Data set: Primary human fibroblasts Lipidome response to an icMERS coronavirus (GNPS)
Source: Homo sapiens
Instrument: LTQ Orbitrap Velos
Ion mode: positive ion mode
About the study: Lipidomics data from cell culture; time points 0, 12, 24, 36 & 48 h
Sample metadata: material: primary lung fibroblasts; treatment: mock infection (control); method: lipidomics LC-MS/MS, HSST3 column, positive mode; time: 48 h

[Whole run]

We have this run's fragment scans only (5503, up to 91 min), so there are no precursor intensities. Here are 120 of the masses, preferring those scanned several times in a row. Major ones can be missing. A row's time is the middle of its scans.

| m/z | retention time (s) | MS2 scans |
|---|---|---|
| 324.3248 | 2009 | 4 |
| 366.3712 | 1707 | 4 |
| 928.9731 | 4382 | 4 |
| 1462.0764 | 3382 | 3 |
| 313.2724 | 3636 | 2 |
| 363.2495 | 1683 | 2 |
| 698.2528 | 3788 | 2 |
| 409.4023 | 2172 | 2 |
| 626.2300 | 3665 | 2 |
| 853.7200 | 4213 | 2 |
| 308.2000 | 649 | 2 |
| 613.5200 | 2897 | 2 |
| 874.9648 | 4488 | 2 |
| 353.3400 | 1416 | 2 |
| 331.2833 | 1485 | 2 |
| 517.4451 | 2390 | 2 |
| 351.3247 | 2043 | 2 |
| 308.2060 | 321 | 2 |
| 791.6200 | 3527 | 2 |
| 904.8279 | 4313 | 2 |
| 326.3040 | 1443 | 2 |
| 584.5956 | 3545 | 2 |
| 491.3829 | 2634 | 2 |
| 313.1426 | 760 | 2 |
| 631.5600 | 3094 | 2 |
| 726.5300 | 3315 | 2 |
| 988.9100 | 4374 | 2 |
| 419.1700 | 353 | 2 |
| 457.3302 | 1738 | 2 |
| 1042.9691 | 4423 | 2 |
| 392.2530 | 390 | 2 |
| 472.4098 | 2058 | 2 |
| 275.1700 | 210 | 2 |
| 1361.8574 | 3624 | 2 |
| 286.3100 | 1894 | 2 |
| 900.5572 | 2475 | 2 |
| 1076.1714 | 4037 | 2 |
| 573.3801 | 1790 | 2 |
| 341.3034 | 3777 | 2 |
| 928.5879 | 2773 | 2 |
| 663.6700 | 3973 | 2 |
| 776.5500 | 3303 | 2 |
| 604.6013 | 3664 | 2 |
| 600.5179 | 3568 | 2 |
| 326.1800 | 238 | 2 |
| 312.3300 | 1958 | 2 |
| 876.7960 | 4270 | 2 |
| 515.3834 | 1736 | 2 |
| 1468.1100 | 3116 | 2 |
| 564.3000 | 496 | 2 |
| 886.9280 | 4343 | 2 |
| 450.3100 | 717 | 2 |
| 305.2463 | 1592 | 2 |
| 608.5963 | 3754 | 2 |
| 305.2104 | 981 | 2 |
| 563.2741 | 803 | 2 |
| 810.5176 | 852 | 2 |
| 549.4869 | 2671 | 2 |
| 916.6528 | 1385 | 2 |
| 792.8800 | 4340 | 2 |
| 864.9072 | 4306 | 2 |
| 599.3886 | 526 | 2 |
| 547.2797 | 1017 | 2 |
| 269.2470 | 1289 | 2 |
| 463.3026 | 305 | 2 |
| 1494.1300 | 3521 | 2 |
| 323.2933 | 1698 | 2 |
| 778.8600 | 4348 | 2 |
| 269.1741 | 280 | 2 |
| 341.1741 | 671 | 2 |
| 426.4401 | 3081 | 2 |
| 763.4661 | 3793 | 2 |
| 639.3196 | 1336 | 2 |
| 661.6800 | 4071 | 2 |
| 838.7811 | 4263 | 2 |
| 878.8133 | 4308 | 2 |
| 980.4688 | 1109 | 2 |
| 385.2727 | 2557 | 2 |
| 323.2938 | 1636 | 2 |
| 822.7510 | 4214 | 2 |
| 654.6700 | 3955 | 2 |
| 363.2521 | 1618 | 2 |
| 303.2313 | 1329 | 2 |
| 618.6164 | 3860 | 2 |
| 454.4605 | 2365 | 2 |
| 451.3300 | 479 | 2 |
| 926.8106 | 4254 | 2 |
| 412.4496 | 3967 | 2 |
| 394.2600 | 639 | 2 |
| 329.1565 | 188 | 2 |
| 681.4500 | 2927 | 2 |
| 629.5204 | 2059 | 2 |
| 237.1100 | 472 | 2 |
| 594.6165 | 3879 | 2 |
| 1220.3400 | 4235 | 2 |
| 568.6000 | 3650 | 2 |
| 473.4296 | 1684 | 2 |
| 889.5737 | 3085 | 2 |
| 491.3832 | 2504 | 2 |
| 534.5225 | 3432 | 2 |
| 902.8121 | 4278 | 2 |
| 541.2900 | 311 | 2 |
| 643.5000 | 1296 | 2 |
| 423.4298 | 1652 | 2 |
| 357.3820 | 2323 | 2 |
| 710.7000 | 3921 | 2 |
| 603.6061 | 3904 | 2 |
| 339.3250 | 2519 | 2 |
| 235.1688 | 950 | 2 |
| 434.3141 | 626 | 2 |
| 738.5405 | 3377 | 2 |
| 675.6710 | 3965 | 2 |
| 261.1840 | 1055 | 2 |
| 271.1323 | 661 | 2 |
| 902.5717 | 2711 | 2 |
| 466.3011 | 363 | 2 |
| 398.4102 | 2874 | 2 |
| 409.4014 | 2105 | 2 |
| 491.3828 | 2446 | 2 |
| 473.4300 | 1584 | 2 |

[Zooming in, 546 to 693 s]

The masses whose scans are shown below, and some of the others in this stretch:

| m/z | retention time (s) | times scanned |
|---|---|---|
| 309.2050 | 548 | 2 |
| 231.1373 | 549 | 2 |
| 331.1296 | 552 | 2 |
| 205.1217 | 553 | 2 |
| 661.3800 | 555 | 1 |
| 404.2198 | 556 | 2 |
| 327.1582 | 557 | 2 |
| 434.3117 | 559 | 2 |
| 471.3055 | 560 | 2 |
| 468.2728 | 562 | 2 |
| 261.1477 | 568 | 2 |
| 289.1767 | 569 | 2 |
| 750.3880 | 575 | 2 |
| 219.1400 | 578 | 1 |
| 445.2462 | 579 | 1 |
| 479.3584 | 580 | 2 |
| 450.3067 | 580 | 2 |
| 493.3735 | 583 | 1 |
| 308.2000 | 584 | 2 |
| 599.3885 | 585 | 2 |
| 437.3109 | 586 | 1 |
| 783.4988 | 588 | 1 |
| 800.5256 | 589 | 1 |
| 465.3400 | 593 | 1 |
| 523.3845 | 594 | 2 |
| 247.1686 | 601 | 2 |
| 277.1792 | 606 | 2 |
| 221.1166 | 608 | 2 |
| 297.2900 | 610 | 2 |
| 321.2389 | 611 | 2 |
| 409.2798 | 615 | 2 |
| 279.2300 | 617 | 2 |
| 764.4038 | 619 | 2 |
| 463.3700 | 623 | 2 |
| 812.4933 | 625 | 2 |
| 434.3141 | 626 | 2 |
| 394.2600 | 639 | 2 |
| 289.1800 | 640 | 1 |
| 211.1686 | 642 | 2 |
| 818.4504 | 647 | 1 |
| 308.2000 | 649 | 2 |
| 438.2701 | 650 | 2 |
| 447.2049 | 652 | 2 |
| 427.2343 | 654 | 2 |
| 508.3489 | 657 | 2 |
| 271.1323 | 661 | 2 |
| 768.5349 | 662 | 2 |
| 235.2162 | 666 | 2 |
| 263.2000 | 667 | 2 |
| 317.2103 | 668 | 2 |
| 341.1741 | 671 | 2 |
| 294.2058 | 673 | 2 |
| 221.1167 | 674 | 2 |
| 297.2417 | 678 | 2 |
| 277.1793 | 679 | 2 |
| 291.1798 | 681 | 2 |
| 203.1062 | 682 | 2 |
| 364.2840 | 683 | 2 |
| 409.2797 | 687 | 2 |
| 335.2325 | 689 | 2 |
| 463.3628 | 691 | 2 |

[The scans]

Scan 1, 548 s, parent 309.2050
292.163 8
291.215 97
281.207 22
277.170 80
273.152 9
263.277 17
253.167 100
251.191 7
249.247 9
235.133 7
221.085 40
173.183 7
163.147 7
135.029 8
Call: Composition C18H29O4+; not identified further. A better scan would help confirm this. Much of the strong signal is not assigned to this ion.

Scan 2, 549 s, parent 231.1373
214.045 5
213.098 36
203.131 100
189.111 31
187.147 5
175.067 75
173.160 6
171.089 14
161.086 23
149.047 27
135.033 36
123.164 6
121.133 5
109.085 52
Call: Composition C15H19O2+; not identified further. A better scan would help confirm this. Much of the strong signal is not assigned to this ion.

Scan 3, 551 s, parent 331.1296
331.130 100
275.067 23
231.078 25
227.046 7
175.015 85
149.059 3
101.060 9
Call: Tentative composition C15H24O6P+. (p = 0.50).
Ranked candidates for C15H23O6P [M+H]+:
0.15 CCCCOP(=O)(OCC1(CO)COC1)Oc1ccccc1 (in silico)
0.85 not listed
Annotated peaks:
101.060 = C5H9O2+
149.059 = C9H9O2+
175.015 = C6H8O4P+
227.046 = C10H12O4P+
231.078 = C10H16O4P+
275.067 = C11H16O6P+
331.130 = precursor

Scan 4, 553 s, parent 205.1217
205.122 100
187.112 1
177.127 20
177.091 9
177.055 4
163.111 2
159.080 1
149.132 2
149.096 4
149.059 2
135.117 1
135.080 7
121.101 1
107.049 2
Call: Composition C13H17O2+; not identified further. (p = 0.99).
Annotated peaks:
107.049 = C7H7O+
121.101 = C9H13+
135.080 = C9H11O+
135.117 = C10H15+
149.059 = C9H9O2+
149.096 = C10H13O+
149.132 = C11H17+
159.080 = C11H11O+
163.111 = C11H15O+
177.091 = C11H13O2+
177.127 = C12H17O+
187.112 = C13H15O+
205.122 = precursor

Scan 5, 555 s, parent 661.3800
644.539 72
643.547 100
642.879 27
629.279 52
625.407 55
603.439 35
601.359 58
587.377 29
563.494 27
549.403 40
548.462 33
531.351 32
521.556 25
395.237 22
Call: Precursor loses HCl to 625.407, C2H4O2 to 601.359.

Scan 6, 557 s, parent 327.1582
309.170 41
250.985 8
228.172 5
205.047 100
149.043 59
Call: Composition C20H23O4+; not identified further. A better scan would help confirm this. Much of the strong signal is not assigned to this ion.

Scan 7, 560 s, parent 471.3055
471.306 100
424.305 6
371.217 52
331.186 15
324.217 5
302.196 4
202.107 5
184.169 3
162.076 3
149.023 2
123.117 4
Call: Tentative composition C24H43N2O7+. A better scan would help confirm this. (p = 0.76).
Annotated peaks:
123.117 = C9H15+
149.023 = C8H5O3+
162.076 = C6H12NO4+
184.169 = C11H22NO+
202.107 = C9H16NO4+
302.196 = C15H28NO5+
324.217 = C18H30NO4+
331.186 = C15H27N2O6+
371.217 = C18H31N2O6+
471.306 = precursor

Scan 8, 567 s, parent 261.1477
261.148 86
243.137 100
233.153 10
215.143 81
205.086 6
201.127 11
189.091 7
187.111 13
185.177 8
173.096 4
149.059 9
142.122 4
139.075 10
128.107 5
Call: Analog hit: parthenolide | C=C1C(=O)OC2C1CCC(C)=CCCC1(C)OC21 | [M+H-H2O]+ | delta +30.0106 | +CH2O. That gives C16H21O3+. The formula is firmer than the structure.
Annotated peaks:
149.059 = C9H9O2+
173.096 = C12H13O+
187.111 = C13H15O+
189.091 = C12H13O2+
201.127 = C14H17O+
205.086 = C12H13O3+
215.143 = C15H19O+
233.153 = C15H21O2+
243.137 = C16H19O2+
261.148 = precursor

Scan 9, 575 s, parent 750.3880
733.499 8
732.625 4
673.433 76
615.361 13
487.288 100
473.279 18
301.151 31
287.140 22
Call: Composition C35H60NO16+; not identified further. A better scan would help confirm this. (p = 0.92).
Annotated peaks:
301.151 = C14H23NO6+•
487.288 = C25H43O9+

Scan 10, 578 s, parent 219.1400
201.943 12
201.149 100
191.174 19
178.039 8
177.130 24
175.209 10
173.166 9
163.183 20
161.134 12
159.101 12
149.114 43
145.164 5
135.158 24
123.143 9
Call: Precursor loses C2H2O to 177.130.

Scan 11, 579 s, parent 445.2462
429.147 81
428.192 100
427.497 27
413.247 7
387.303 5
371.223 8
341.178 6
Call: Likely siloxane background ion. A better scan would help confirm this. (p = 0.93)

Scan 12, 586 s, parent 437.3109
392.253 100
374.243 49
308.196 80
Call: Tentative composition C23H41N4O4+. (p = 0.54).
Annotated peaks:
308.196 = C16H26N3O3+
374.243 = C21H32N3O3+
392.253 = C21H34N3O4+

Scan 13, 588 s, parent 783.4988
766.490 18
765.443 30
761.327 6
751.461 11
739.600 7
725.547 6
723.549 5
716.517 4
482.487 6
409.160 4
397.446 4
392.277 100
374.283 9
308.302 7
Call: Tentative composition C42H67N6O8+. Another ion of the same compound would help confirm this. (p = 0.55).
Annotated peaks:
374.283 = C27H36N+

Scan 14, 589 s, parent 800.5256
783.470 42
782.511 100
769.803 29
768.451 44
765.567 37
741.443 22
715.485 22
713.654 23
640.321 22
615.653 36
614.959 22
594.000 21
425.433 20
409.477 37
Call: Tentative composition C42H70N7O8+. Another ion of the same compound would help confirm this. Much of the strong signal is not assigned to this ion.

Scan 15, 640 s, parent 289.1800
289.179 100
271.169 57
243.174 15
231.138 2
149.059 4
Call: Likely formula C18H24O3 ([M+H]+, ion C18H25O3+). (p = 0.94).
Annotated peaks:
149.059 = C9H9O2+
231.138 = C15H19O2+
243.174 = C17H23O+
271.169 = C18H23O2+
289.179 = precursor

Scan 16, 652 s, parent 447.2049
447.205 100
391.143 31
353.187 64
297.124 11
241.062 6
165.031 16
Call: Tentative formulas, best first: C21H37O6P2+, score 0.31. Precursor loses C4H8 to 391.143.

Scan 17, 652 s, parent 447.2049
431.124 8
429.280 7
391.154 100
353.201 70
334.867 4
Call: Tentative formulas, best first: C30H27N2O2+, score 0.38; C22H31N4O4S+, score 0.14.

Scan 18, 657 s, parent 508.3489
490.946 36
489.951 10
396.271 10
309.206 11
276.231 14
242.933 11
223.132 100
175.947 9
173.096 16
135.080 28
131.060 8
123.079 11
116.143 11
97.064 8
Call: By mass alone: 131.060 C8H7N2+, 116.143 C7H18N+.

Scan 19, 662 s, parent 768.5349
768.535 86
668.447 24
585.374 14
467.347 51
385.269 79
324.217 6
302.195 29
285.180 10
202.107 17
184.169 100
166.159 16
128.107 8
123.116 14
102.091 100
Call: By mass alone: 166.159 C11H20N+, 123.116 C9H15+, 102.091 C5H12NO+.

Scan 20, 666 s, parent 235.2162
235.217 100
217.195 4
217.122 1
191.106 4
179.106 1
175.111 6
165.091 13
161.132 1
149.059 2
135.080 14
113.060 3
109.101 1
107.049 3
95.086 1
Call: By mass alone: 161.132 C12H17+, 109.101 C8H13+, 95.086 C7H11+.

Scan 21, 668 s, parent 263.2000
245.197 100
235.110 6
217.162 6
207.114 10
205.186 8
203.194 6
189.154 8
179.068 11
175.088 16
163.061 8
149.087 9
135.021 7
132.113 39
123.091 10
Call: Tentative composition C17H27O2+. A better scan would help confirm this. Much of the strong signal is not assigned to this ion.

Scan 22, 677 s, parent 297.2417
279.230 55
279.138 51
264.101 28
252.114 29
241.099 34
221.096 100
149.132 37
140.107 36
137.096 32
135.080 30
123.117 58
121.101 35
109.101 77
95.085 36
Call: Composition C18H33O3+; not identified further. (p = 0.94).
Annotated peaks:
95.085 = C7H11+
109.101 = C8H13+
121.101 = C9H13+
123.117 = C9H15+
135.080 = C9H11O+
137.096 = C9H13O+
149.132 = C11H17+
279.230 = C18H31O2+

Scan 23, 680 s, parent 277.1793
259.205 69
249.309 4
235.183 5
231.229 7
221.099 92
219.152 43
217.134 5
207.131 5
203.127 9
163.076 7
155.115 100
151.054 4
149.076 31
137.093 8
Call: Composition C17H25O3+; not identified further. A better scan would help confirm this. Much of the strong signal is not assigned to this ion.

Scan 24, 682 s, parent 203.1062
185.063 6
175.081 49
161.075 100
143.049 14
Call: Composition C13H15O2+; not identified further. A better scan would help confirm this. Much of the strong signal is not assigned to this ion.

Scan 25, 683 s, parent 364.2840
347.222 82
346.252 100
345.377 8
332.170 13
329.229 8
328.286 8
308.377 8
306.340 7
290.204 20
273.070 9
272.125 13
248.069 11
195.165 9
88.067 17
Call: Tentative composition C22H38NO3+. Much of the strong signal is not assigned to this ion.

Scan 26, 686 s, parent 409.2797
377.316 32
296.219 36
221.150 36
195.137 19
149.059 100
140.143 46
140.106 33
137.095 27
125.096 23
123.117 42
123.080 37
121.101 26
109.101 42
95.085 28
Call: By mass alone: 140.143 C9H18N+, 123.117 C9H15+, 121.101 C9H13+, 109.101 C8H13+, 95.085 C7H11+.

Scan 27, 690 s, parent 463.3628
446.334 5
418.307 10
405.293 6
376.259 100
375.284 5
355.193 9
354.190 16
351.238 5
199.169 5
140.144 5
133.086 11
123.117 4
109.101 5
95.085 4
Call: Tentative formulas, best first: C26H47N4O3+, score 0.86. If right, neutral C26H46N4O3, [M+H]+. Assuming C26H47N4O3+: peaks explained: 418.307 C24H40N3O3+, 376.259 C21H34N3O3+, 351.238 C18H31N4O3+, 199.169 C12H23O2+, 140.144 C9H18N+, 123.117 C9H15+, 109.101 C8H13+, 95.085 C7H11+.

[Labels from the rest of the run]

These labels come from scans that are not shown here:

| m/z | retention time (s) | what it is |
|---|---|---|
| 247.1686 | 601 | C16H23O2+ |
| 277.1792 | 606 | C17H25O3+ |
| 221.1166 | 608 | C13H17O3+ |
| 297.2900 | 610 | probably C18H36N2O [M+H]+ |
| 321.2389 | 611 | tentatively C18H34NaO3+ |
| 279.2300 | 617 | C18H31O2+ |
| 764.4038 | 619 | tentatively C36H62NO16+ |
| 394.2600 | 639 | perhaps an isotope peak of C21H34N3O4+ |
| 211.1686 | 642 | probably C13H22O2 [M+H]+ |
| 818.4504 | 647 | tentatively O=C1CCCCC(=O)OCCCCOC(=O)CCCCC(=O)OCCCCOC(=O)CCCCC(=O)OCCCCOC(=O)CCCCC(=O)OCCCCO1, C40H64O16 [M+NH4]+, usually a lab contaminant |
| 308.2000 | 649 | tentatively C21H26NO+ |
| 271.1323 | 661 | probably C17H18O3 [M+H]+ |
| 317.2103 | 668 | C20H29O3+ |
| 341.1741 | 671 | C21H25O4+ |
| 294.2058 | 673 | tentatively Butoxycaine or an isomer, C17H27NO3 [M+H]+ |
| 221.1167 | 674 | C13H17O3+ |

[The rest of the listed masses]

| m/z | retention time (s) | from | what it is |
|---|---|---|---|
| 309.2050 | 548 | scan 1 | probably C18H29O4+ (the spectrum may be mixed) |
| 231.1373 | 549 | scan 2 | probably C15H19O2+ (the spectrum may be mixed) |
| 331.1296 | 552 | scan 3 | tentatively C15H24O6P+ |
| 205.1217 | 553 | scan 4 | C13H17O2+ |
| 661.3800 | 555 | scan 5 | not assigned |
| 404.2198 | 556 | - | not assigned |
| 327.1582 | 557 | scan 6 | probably C20H23O4+ (the spectrum may be mixed) |
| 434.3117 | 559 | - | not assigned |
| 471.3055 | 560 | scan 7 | tentatively C24H43N2O7+ |
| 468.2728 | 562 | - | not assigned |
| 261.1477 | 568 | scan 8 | C16H21O3+ |
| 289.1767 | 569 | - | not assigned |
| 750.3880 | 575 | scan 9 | probably C35H60NO16+ |
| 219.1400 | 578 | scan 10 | not assigned |
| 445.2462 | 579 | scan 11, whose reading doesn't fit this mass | not assigned |
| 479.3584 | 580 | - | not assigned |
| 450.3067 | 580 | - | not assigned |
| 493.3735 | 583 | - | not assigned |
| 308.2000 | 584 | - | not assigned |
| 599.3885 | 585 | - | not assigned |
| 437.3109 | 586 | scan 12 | tentatively C23H41N4O4+ |
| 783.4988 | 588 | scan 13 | tentatively C42H67N6O8+ |
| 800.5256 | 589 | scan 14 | tentatively C42H70N7O8+ (the spectrum may be mixed) |
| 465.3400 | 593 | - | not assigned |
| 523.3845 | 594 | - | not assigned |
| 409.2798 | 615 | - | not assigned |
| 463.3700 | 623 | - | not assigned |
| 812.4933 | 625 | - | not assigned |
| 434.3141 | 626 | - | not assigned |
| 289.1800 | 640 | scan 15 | probably C18H24O3 [M+H]+ |
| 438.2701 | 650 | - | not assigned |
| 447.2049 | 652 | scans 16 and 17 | not assigned |
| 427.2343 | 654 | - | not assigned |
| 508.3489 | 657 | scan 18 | not assigned |
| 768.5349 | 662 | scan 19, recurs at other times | not assigned (perhaps background, or a peak's tail) |
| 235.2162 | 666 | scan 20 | not assigned |
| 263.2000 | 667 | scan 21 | tentatively C17H27O2+ (the spectrum may be mixed) |
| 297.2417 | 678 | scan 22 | C18H33O3+ |
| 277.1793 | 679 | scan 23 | probably C17H25O3+ (the spectrum may be mixed) |
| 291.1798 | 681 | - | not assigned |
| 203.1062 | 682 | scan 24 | probably C13H15O2+ (the spectrum may be mixed) |
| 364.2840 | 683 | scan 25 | tentatively C22H38NO3+ (the spectrum may be mixed) |
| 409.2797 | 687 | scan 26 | not assigned |
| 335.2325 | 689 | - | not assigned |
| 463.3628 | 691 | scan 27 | not assigned |